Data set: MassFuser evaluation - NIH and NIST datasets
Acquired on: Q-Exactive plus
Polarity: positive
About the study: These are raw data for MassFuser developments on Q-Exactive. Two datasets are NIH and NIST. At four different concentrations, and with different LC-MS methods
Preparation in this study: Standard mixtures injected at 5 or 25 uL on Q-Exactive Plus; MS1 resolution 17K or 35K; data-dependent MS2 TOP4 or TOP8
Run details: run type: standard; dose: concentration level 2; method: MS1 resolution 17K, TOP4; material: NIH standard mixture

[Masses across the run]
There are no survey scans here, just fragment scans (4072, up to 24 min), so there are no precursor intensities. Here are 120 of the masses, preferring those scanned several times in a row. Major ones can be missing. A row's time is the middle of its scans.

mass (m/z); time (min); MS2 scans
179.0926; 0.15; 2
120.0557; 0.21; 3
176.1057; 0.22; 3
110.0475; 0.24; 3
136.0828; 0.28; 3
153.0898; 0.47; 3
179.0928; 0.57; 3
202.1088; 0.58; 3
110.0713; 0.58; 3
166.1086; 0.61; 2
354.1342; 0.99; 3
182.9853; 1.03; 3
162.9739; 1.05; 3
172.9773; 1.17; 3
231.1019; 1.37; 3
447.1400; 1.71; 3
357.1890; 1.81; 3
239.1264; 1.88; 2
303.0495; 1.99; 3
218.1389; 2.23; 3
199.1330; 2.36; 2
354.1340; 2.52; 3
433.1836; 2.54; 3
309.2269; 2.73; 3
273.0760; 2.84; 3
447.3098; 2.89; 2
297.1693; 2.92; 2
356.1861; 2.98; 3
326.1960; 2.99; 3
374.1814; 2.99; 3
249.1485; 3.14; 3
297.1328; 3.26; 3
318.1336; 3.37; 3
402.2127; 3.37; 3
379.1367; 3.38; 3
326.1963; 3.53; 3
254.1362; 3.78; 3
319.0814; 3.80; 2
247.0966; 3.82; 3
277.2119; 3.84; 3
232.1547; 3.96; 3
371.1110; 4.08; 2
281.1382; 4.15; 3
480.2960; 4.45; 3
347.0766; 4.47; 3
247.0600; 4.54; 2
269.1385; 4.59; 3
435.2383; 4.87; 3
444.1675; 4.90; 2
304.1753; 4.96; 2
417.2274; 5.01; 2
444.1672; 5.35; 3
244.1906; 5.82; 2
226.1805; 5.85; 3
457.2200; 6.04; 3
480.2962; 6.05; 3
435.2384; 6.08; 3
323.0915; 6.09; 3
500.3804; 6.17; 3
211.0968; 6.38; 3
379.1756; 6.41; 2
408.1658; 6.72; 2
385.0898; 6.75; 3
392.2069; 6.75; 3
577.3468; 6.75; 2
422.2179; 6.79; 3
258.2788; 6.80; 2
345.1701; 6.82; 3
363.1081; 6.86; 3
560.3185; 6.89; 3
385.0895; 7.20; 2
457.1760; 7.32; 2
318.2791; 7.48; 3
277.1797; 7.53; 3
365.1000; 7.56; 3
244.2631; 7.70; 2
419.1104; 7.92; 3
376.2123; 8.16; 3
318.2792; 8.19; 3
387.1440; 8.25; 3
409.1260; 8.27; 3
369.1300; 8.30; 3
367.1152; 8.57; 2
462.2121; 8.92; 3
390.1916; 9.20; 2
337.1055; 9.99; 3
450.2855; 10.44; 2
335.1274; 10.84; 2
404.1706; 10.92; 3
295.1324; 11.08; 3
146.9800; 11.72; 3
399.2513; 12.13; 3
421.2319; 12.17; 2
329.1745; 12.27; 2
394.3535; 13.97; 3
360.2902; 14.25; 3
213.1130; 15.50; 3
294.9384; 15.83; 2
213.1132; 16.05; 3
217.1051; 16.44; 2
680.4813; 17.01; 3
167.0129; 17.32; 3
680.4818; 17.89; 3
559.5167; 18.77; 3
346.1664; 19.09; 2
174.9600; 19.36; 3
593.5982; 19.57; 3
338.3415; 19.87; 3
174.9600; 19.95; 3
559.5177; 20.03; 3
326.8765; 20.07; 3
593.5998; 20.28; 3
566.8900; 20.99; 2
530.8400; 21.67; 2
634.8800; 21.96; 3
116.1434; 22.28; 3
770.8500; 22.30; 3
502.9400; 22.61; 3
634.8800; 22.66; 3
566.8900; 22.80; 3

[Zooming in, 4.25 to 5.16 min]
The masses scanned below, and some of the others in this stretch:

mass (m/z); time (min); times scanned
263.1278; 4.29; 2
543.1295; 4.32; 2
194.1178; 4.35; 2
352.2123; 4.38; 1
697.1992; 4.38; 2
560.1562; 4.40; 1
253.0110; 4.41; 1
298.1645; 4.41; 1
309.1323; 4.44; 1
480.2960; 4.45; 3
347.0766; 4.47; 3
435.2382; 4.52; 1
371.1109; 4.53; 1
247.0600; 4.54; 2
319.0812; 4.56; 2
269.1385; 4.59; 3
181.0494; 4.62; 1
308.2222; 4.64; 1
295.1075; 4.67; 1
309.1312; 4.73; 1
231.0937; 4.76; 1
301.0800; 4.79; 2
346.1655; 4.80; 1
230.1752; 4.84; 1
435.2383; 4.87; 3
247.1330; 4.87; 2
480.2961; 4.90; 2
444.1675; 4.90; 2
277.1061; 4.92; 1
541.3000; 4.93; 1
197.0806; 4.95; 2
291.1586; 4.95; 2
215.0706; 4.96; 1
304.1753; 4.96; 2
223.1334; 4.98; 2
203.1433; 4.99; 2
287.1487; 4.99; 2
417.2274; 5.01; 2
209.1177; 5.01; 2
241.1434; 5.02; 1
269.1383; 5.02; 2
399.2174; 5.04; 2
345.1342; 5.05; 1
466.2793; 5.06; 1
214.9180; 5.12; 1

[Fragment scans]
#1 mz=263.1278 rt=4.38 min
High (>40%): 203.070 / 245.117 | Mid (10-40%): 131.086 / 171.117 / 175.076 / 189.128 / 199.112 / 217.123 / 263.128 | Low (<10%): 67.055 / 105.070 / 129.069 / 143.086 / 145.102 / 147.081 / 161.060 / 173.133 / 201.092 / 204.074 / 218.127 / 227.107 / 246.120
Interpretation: Level 3: related to the [M+H]+ ion of 2-(hydroxymethyl)-3-(3-oxo-5-propan-2-yl-4,5,6,7-tetrahydro-1H-2-benzofuran-4-yl)prop-2-enoic acid, CC(C)C1CCC2=C(C(=O)OC2)C1C=C(CO)C(=O)O, with -H2O (-18.0106 Da). That gives C15H19O4+. Most simply water lost: an anhydro form, or an in-source dehydration ion of the same compound, position undetermined. Treat the relationship as a lead only.
Peaks: 263.128 = C15H19O4+ precursor; 245.117 = C15H17O3+; 227.107 = C15H15O2+; 217.123 = C14H17O2+; 203.070 = C12H11O3+; 199.112 = C14H15O+; 189.128 = C13H17O+; 175.076 = C11H11O2+; 173.133 = C13H17+; 171.117 = C13H15+; 161.060 = C10H9O2+; 147.081 = C10H11O+; 145.102 = C11H13+; 143.086 = C11H11+; 131.086 = C10H11+; 129.069 = C10H9+; 105.070 = C8H9+; 67.055 = C5H7+

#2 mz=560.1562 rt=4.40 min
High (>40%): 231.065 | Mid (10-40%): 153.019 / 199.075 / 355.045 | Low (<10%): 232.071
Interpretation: Level 2: C30H22O10 | [M+NH4]+ | O=C1Oc2cc(O)cc(O)c2C(c2ccc(O)cc2)C1C1C(=O)Oc2cc(O)cc(O)c2C1c1ccc(O)cc1.
Peaks: 355.045 = C18H11O8+; 231.065 = C13H11O4+; 199.075 = C13H11O2+; 153.019 = C7H5O4+

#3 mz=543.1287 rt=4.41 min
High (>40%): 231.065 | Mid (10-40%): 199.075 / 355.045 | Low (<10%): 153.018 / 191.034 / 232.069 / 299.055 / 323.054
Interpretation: Appears at about the same time as scan 2, and together they fit one molecule, C30H22O10, as [M+NH4]+ there and [M+H]+ here. C30H22O10, [M+H]+, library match (level 2). SMILES O=C1Oc2cc(O)cc(O)c2C(c2ccc(O)cc2)C1C1C(=O)Oc2cc(O)cc(O)c2C1c1ccc(O)cc1.
Peaks: 355.045 = C18H11O8+; 323.054 = C18H11O6+; 299.055 = C16H11O6+; 231.065 = C13H11O4+; 199.075 = C13H11O2+; 191.034 = C10H7O4+; 153.018 = C7H5O4+

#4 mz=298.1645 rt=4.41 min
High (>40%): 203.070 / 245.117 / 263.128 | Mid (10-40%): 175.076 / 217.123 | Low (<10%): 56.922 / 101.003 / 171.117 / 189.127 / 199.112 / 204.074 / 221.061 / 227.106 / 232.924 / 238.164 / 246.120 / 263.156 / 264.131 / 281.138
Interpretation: Likely formula C15H20O5 ([M+NH4]+, ion C15H24NO5+).
Peaks: 281.138 = C15H21O5+; 263.128 = C15H19O4+; 245.117 = C15H17O3+; 227.106 = C15H15O2+; 217.123 = C14H17O2+; 203.070 = C12H11O3+; 199.112 = C14H15O+; 189.127 = C13H17O+; 171.117 = C13H15+
Possible structures for C15H20O5 [M+NH4]+ (probability): Koningic acid, CC(C)C1CCC2(CO2)C2C(=O)OCC(C(=O)O)=CC12: 0.12; CC(C)C1CCC2=C(C(=O)OC2)C1C=C(CO)C(=O)O: 0.04; not listed: 0.84

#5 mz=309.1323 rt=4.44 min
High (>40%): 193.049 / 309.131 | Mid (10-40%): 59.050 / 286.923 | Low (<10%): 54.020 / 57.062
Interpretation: Ion formula probably C16H21O6+. A better scan would help confirm this.
Peaks: 309.131 = C16H21O6+ precursor; 193.049 = C10H9O4+; 59.050 = C3H7O+
Possible structures for C16H20O6 [M+H]+ (probability): COc1cc2ccc(=O)oc2cc1OCC(O)C(C)(C)OC: 0.39; not listed: 0.61

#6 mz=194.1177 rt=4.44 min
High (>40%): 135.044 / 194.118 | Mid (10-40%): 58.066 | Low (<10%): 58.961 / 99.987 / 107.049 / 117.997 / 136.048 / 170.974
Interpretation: Tentatively (4-carboxyphenyl)methyl-trimethylazanium, C[N+](C)(C)Cc1ccc(C(=O)O)cc1 (C11H16NO2, [M]+).
Peaks: 194.118 = C11H16NO2+ precursor; 135.044 = C8H7O2+; 107.049 = C7H7O+; 58.066 = C3H8N+
Possible structures for C11H16NO2 [M]+ (probability): (4-carboxyphenyl)methyl-trimethylazanium, C[N+](C)(C)Cc1ccc(C(=O)O)cc1: 0.57; (3-carboxyphenyl)methyl-trimethylazanium, C[N+](C)(C)Cc1cccc(C(=O)O)c1: 0.06; not listed: 0.37

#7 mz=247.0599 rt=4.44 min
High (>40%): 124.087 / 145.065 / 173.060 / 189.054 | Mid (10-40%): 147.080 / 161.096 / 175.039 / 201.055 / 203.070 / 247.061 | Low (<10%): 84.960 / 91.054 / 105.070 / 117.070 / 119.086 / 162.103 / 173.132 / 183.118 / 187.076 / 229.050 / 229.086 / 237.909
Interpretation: Likely formula C13H10O5 ([M+H]+, ion C13H11O5+). A better scan would help confirm this.
Peaks: 247.061 = C13H11O5+ precursor; 229.050 = C13H9O4+; 203.070 = C12H11O3+; 201.055 = C12H9O3+; 189.054 = C11H9O3+; 175.039 = C10H7O3+; 173.060 = C11H9O2+; 147.080 = C10H11O+; 145.065 = C10H9O+; 117.070 = C9H9+; 91.054 = C7H7+
Possible structures for C13H10O5 [M+H]+ (probability): O=C1OCC2C(=O)c3cc4c(cc3CC12)OCO4: 0.21; O=C1OCC2C3OC(c4cc5c(cc43)OCO5)C12: 0.19; not listed: 0.60

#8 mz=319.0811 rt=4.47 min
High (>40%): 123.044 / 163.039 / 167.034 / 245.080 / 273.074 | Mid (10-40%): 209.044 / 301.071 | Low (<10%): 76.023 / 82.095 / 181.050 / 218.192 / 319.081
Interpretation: Tentatively COc1cc(O)c2c(c1)OC(c1ccc(O)c(O)c1)C(O)C2=O (C16H14O7, [M+H]+).
Peaks: 319.081 = C16H15O7+ precursor; 301.071 = C16H13O6+; 245.080 = C14H13O4+; 209.044 = C10H9O5+; 181.050 = C9H9O4+; 167.034 = C8H7O4+; 163.039 = C9H7O3+; 123.044 = C7H7O2+
Possible structures for C16H14O7 [M+H]+ (probability): COc1cc(O)c2c(c1)OC(c1ccc(O)c(O)c1)C(O)C2=O: 0.57; Cc1c(O)cc2c(c1O)C(=O)C(O)C(c1ccc(O)c(O)c1)O2: 0.11; Cc1c(O)cc(O)c2c1OC(c1ccc(O)c(O)c1)C(O)C2=O: 0.05; not listed: 0.27

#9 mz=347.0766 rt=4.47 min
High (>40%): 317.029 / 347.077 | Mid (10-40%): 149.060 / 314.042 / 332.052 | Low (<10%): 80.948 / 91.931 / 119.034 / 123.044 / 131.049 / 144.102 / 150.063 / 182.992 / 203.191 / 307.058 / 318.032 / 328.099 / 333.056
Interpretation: Ion formula C17H15O8+; adduct and structure open.
Peaks: 347.077 = C17H15O8+ precursor; 332.052 = C16H12O8+•; 317.029 = C15H9O8+; 314.042 = C16H10O7+•; 149.060 = C9H9O2+; 131.049 = C9H7O+; 123.044 = C7H7O2+

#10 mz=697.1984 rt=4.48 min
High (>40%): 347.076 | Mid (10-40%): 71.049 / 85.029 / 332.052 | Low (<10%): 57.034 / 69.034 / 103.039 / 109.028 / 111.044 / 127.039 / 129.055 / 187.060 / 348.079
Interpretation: Ion formula C31H37O18+; adduct and structure open.
Peaks: 347.076 = C17H15O8+; 332.052 = C16H12O8+•; 187.060 = C8H11O5+; 129.055 = C6H9O3+; 127.039 = C6H7O3+; 109.028 = C6H5O2+; 103.039 = C4H7O3+; 85.029 = C4H5O2+; 71.049 = C4H7O+

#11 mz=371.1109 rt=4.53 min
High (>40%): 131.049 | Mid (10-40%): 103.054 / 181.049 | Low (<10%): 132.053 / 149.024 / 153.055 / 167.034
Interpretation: Likely formula C20H18O7 ([M+H]+, ion C20H19O7+).
Peaks: 181.049 = C9H9O4+; 167.034 = C8H7O4+; 149.024 = C8H5O3+; 131.049 = C9H7O+; 103.054 = C8H7+

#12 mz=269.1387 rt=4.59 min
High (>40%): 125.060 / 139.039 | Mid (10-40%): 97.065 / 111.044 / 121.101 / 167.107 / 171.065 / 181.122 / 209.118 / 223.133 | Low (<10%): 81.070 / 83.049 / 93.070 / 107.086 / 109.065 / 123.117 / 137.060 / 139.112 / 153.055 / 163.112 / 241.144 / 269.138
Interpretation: Ion formula C14H21O5+; adduct and structure open.
Peaks: 223.133 = C13H19O3+; 209.118 = C12H17O3+; 181.122 = C11H17O2+; 171.065 = C8H11O4+; 167.107 = C10H15O2+; 163.112 = C11H15O+; 153.055 = C8H9O3+; 139.112 = C9H15O+; 139.039 = C7H7O3+; 125.060 = C7H9O2+; 121.101 = C9H13+; 111.044 = C6H7O2+; 97.065 = C6H9O+; 93.070 = C7H9+

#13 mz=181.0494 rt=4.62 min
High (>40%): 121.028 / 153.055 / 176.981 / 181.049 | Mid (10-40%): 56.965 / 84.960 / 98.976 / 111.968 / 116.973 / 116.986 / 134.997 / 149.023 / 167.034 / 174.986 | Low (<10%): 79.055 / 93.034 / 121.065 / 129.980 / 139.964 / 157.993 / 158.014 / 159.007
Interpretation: Ion formula C9H9O4+; adduct and structure open. Some main peaks are unassigned, so the spectrum may be mixed.

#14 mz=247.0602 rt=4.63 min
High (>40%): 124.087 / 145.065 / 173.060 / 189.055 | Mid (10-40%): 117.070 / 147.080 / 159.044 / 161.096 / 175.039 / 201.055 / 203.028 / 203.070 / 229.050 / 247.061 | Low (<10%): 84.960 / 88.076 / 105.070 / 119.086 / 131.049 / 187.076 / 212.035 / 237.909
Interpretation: Likely formula C13H10O5 ([M+H]+, ion C13H11O5+). A better scan would help confirm this.
Peaks: 247.061 = C13H11O5+ precursor; 229.050 = C13H9O4+; 203.070 = C12H11O3+; 201.055 = C12H9O3+; 189.055 = C11H9O3+; 175.039 = C10H7O3+; 173.060 = C11H9O2+; 159.044 = C10H7O2+; 147.080 = C10H11O+; 145.065 = C10H9O+; 131.049 = C9H7O+; 117.070 = C9H9+
Possible structures for C13H10O5 [M+H]+ (probability): O=C1OCC2C(=O)c3cc4c(cc3CC12)OCO4: 0.23; O=C1OCC2C3OC(c4cc5c(cc43)OCO5)C12: 0.22; not listed: 0.55

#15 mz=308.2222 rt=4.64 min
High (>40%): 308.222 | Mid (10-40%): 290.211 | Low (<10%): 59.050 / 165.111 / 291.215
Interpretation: Likely formula C18H29NO3 ([M+H]+, ion C18H30NO3+).
Peaks: 308.222 = C18H30NO3+ precursor; 290.211 = C18H28NO2+; 59.050 = C3H7O+
Possible structures for C18H29NO3 [M+H]+ (probability): O=C(O)CC1(CN2CC3(CCCCC3)CC2=O)CCCCC1: 0.23; not listed: 0.77

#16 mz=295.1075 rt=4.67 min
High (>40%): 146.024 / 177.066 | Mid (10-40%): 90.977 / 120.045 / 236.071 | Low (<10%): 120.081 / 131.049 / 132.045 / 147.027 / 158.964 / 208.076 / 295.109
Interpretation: C17H14N2O3, seen as [M+H]+. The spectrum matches cyclopenin, CN1C(=O)c2ccccc2NC(=O)C12OC2c1ccccc1 (MSI level 2).
Peaks: 295.109 = C17H15N2O3+ precursor; 236.071 = C15H10NO2+; 208.076 = C14H10NO+; 177.066 = C9H9N2O2+; 132.045 = C8H6NO+; 120.045 = C7H6NO+

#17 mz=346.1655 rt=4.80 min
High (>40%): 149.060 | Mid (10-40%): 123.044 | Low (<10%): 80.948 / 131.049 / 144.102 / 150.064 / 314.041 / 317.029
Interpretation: Ion formula C19H24NO5+; adduct and structure open.
Peaks: 149.060 = C9H9O2+; 131.049 = C9H7O+; 123.044 = C7H7O2+

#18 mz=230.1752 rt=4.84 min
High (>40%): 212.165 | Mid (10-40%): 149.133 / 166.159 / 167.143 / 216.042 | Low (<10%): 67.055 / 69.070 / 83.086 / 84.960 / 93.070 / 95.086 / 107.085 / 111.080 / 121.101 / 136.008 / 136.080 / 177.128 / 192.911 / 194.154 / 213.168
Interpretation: Likely formula C12H23NO3 ([M+H]+, ion C12H24NO3+).
Peaks: 212.165 = C12H22NO2+; 167.143 = C11H19O+; 166.159 = C11H20N+; 149.133 = C11H17+; 107.085 = C8H11+; 93.070 = C7H9+; 83.086 = C6H11+; 69.070 = C5H9+
Possible structures for C12H23NO3 [M+H]+ (probability): 12-amino-12-oxododecanoic acid, NC(=O)CCCCCCCCCCC(=O)O (in silico): 0.21; not listed: 0.79

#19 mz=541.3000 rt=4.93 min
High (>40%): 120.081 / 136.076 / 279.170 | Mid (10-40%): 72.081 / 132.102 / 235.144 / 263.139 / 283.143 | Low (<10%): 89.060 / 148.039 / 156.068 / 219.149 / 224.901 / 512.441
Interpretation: Likely formula C29H40N4O6 ([M+H]+, ion C29H41N4O6+). Class: Polypeptides.
Peaks: 283.143 = C17H19N2O2+; 279.170 = C15H23N2O3+; 263.139 = C14H19N2O3+; 235.144 = C13H19N2O2+; 219.149 = C13H19N2O+; 148.039 = C8H6NO2+; 136.076 = C8H10NO+; 132.102 = C6H14NO2+; 120.081 = C8H10N+; 72.081 = C4H10N+
Possible structures for C29H40N4O6 [M+H]+ (probability): CC(C)CC(NC(=O)C(Cc1ccccc1)NC(=O)C(Cc1ccc(O)cc1)NC(=O)C(N)C(C)C)C(=O)O (in silico): 0.17; not listed: 0.83

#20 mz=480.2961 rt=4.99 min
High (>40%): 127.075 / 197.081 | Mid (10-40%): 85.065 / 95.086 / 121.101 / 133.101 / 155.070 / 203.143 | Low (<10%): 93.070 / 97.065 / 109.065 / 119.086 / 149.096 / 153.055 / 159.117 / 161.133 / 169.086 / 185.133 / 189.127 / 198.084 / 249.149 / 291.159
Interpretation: Likely formula C26H38O7 ([M+NH4]+, ion C26H42NO7+).
Peaks: 291.159 = C17H23O4+; 249.149 = C15H21O3+; 203.143 = C14H19O+; 197.081 = C10H13O4+; 189.127 = C13H17O+; 185.133 = C14H17+; 169.086 = C9H13O3+; 161.133 = C12H17+; 159.117 = C12H15+; 155.070 = C8H11O3+; 149.096 = C10H13O+; 133.101 = C10H13+; 127.075 = C7H11O2+; 121.101 = C9H13+; 119.086 = C9H11+; 109.065 = C7H9O+; 97.065 = C6H9O+; 95.086 = C7H11+; 85.065 = C5H9O+
Possible structures for C26H38O7 [M+NH4]+ (probability): COc1c(C)c(C(C)(O)C=C(C)C(O)C(C)=CC2(C)OC(C)C3(C)C(C)OC23)oc(=O)c1C (in silico): 0.11; not listed: 0.89

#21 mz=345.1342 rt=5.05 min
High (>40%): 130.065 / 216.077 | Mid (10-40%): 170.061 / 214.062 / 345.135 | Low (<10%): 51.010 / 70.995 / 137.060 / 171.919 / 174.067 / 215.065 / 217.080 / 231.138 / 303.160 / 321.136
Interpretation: Neutral formula C20H16N4O2 ([M+H]+); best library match Glyantrypine, SMILES O=C1NCc2nc3ccccc3c(=O)n2C1Cc1c[nH]c2ccccc12.
Peaks: 345.135 = C20H17N4O2+ precursor; 216.077 = C11H10N3O2+; 214.062 = C11H8N3O2+; 174.067 = C9H8N3O+; 170.061 = C11H8NO+; 130.065 = C9H8N+ indolylmethyl (quinolinium)

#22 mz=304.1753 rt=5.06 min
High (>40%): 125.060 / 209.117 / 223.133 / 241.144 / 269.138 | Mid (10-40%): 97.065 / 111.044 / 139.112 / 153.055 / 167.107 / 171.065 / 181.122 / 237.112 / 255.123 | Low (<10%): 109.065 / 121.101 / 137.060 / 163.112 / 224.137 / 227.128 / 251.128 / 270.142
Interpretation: Putatively methyl 2-ethyl-4-[(3R,4R,5S)-5-hydroxy-4,5-dimethyl-2-oxooxolan-3-yl]-2-methyl-3-oxobutanoate (C14H22O6, [M+NH4]+): C(C(=O)C(C)(CC)C(=O)OC)C1C(=O)OC(C)(O)C1C.
Peaks: 269.138 = C14H21O5+; 255.123 = C13H19O5+; 251.128 = C14H19O4+; 241.144 = C13H21O4+; 237.112 = C13H17O4+; 227.128 = C12H19O4+; 223.133 = C13H19O3+; 209.117 = C12H17O3+; 181.122 = C11H17O2+; 171.065 = C8H11O4+; 167.107 = C10H15O2+; 163.112 = C11H15O+; 153.055 = C8H9O3+; 139.112 = C9H15O+; 137.060 = C8H9O2+; 125.060 = C7H9O2+; 121.101 = C9H13+; 111.044 = C6H7O2+; 109.065 = C7H9O+; 97.065 = C6H9O+

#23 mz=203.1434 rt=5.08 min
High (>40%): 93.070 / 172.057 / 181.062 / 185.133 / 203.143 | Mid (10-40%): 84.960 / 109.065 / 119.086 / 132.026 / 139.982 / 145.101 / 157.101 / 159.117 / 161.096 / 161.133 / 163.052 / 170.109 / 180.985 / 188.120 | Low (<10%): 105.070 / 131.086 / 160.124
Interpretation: Ion formula C14H19O+; adduct and structure open. May be an in-source fragment.
Peaks: 203.143 = C14H19O+ precursor; 188.120 = C13H16O+•; 185.133 = C14H17+; 170.109 = C13H14+•; 161.133 = C12H17+; 161.096 = C11H13O+; 159.117 = C12H15+; 157.101 = C12H13+; 145.101 = C11H13+; 131.086 = C10H11+; 119.086 = C9H11+; 109.065 = C7H9O+; 105.070 = C8H9+; 93.070 = C7H9+

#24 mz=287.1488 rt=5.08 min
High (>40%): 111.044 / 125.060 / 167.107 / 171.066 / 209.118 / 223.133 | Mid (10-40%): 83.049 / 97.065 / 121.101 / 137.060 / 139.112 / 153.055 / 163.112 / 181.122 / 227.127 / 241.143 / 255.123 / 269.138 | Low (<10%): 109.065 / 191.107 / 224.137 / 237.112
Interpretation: Comes out with scan 22, and together they fit one molecule, C14H22O6, as [M+NH4]+ there and [M+H]+ here. [M+H]+ of methyl 2-ethyl-4-[(3R,4R,5S)-5-hydroxy-4,5-dimethyl-2-oxooxolan-3-yl]-2-methyl-3-oxobutanoate (C14H22O6); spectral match. CCC(C)(C(=O)CC1C(=O)OC(C)(O)C1C)C(=O)OC.
Peaks: 241.143 = C13H21O4+; 237.112 = C13H17O4+; 227.127 = C12H19O4+; 223.133 = C13H19O3+; 209.118 = C12H17O3+; 191.107 = C12H15O2+; 181.122 = C11H17O2+; 171.066 = C8H11O4+; 167.107 = C10H15O2+; 163.112 = C11H15O+; 153.055 = C8H9O3+; 139.112 = C9H15O+; 137.060 = C8H9O2+; 125.060 = C7H9O2+; 121.101 = C9H13+; 111.044 = C6H7O2+; 109.065 = C7H9O+; 97.065 = C6H9O+; 83.049 = C5H7O+

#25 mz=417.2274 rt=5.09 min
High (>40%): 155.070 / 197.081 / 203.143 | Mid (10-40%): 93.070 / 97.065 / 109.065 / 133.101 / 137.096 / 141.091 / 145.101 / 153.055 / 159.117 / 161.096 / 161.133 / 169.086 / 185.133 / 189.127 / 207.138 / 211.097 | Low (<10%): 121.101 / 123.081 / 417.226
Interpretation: Ion formula C24H33O6+; adduct and structure open.
Peaks: 417.226 = C24H33O6+ precursor; 211.097 = C11H15O4+; 207.138 = C13H19O2+; 203.143 = C14H19O+; 197.081 = C10H13O4+; 189.127 = C13H17O+; 185.133 = C14H17+; 169.086 = C9H13O3+; 161.133 = C12H17+; 161.096 = C11H13O+; 159.117 = C12H15+; 155.070 = C8H11O3+; 153.055 = C8H9O3+; 145.101 = C11H13+; 141.091 = C8H13O2+; 137.096 = C9H13O+; 133.101 = C10H13+; 123.081 = C8H11O+; 121.101 = C9H13+; 109.065 = C7H9O+; 97.065 = C6H9O+; 93.070 = C7H9+

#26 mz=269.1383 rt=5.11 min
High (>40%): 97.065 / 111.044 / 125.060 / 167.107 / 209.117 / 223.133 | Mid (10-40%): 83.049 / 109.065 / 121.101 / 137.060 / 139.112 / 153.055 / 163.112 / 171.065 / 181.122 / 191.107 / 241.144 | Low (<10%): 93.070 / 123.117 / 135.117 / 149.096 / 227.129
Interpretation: Appears at about the same time as scan 22, and together they fit one molecule, C14H22O6, as [M+NH4]+ there and [M+H-H2O]+ here. The ion is then C14H21O5+.
Peaks: 241.144 = C13H21O4+; 227.129 = C12H19O4+; 223.133 = C13H19O3+; 209.117 = C12H17O3+; 191.107 = C12H15O2+; 181.122 = C11H17O2+; 171.065 = C8H11O4+; 167.107 = C10H15O2+; 163.112 = C11H15O+; 153.055 = C8H9O3+; 149.096 = C10H13O+; 139.112 = C9H15O+; 137.060 = C8H9O2+; 135.117 = C10H15+; 125.060 = C7H9O2+; 123.117 = C9H15+; 121.101 = C9H13+; 111.044 = C6H7O2+; 109.065 = C7H9O+; 97.065 = C6H9O+; 93.070 = C7H9+; 83.049 = C5H7O+

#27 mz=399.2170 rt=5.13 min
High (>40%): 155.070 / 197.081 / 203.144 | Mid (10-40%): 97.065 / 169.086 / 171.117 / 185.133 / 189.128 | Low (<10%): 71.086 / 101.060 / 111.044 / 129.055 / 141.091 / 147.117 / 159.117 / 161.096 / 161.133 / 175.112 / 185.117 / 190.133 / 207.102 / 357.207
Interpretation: Ion formula C24H31O5+; adduct and structure open.
Peaks: 357.207 = C22H29O4+; 207.102 = C12H15O3+; 203.144 = C14H19O+; 197.081 = C10H13O4+; 189.128 = C13H17O+; 185.133 = C14H17+; 185.117 = C10H17O3+; 175.112 = C12H15O+; 171.117 = C13H15+; 169.086 = C9H13O3+; 161.133 = C12H17+; 161.096 = C11H13O+; 159.117 = C12H15+; 155.070 = C8H11O3+; 147.117 = C11H15+; 141.091 = C8H13O2+; 129.055 = C6H9O3+; 111.044 = C6H7O2+; 101.060 = C5H9O2+; 97.065 = C6H9O+; 71.086 = C5H11+

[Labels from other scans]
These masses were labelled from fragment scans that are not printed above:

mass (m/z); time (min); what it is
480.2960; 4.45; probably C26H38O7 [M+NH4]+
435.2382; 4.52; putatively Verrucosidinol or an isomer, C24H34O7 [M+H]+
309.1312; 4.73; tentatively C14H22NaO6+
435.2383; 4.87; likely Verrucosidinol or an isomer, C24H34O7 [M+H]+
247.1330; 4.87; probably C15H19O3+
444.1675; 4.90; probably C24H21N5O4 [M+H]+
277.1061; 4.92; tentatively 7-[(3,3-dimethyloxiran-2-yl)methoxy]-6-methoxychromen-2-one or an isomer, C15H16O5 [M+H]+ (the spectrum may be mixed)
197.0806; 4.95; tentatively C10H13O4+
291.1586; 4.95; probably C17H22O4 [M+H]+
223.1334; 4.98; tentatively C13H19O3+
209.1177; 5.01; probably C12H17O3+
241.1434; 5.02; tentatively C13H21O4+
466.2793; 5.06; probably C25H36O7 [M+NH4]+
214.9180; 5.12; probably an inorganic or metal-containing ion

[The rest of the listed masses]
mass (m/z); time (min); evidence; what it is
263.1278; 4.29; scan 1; C15H19O4+
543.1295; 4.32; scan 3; putatively O=C1Oc2cc(O)cc(O)c2C(c2ccc(O)cc2)C1C1C(=O)Oc2cc(O)cc(O)c2C1c1ccc(O)cc1, C30H22O10 [M+H]+
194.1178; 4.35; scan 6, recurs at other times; tentatively (4-carboxyphenyl)methyl-trimethylazanium, C11H16NO2 [M]+, usually a lab contaminant (perhaps background, or a peak's tail)
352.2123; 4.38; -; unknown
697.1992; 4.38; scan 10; C31H37O18+
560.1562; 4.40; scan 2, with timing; probably [M+NH4]+ of the molecule that gives 543.1295 (C30H22O10)
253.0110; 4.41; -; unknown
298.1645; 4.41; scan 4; probably C15H20O5 [M+NH4]+
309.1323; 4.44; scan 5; tentatively C16H21O6+
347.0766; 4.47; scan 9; C17H15O8+
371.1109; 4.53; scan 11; probably C20H18O7 [M+H]+
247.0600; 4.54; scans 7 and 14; probably C13H10O5 [M+H]+
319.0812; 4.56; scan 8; tentatively COc1cc(O)c2c(c1)OC(c1ccc(O)c(O)c1)C(O)C2=O, C16H14O7 [M+H]+
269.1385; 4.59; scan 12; C14H21O5+
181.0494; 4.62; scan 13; probably C9H9O4+ (the spectrum may be mixed)
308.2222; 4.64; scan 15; probably C18H29NO3 [M+H]+
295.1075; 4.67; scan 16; putatively cyclopenin, C17H14N2O3 [M+H]+
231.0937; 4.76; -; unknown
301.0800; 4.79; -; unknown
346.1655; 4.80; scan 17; C19H24NO5+
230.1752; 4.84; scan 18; probably C12H23NO3 [M+H]+
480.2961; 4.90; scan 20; probably C26H38O7 [M+NH4]+
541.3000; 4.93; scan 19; probably C29H40N4O6 [M+H]+
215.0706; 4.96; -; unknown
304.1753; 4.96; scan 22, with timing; probably [M+NH4]+ of the molecule that gives 287.1487 (C14H22O6)
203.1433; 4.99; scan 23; C14H19O+
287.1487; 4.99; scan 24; putatively methyl 2-ethyl-4-[(3R,4R,5S)-5-hydroxy-4,5-dimethyl-2-oxooxolan-3-yl]-2-methyl-3-oxobutanoate, C14H22O6 [M+H]+
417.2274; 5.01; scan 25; C24H33O6+
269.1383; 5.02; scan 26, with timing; probably [M+H-H2O]+ of the molecule that gives 287.1487 (C14H22O6)
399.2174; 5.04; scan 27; C24H31O5+
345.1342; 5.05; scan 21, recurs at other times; putatively Glyantrypine, C20H16N4O2 [M+H]+ (perhaps background, or a peak's tail)

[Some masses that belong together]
- At 4.32 min, 2 masses probably come from one molecule, putatively O=C1Oc2cc(O)cc(O)c2C(c2ccc(O)cc2)C1C1C(=O)Oc2cc(O)cc(O)c2C1c1ccc(O)cc1 (C30H22O10): 543.1295 [M+H]+ and 560.1562 [M+NH4]+.
- At 4.99 min, 3 masses probably come from one molecule, putatively methyl 2-ethyl-4-[(3R,4R,5S)-5-hydroxy-4,5-dimethyl-2-oxooxolan-3-yl]-2-methyl-3-oxobutanoate (C14H22O6): 287.1487 [M+H]+, 304.1753 [M+NH4]+ and 269.1383 [M+H-H2O]+.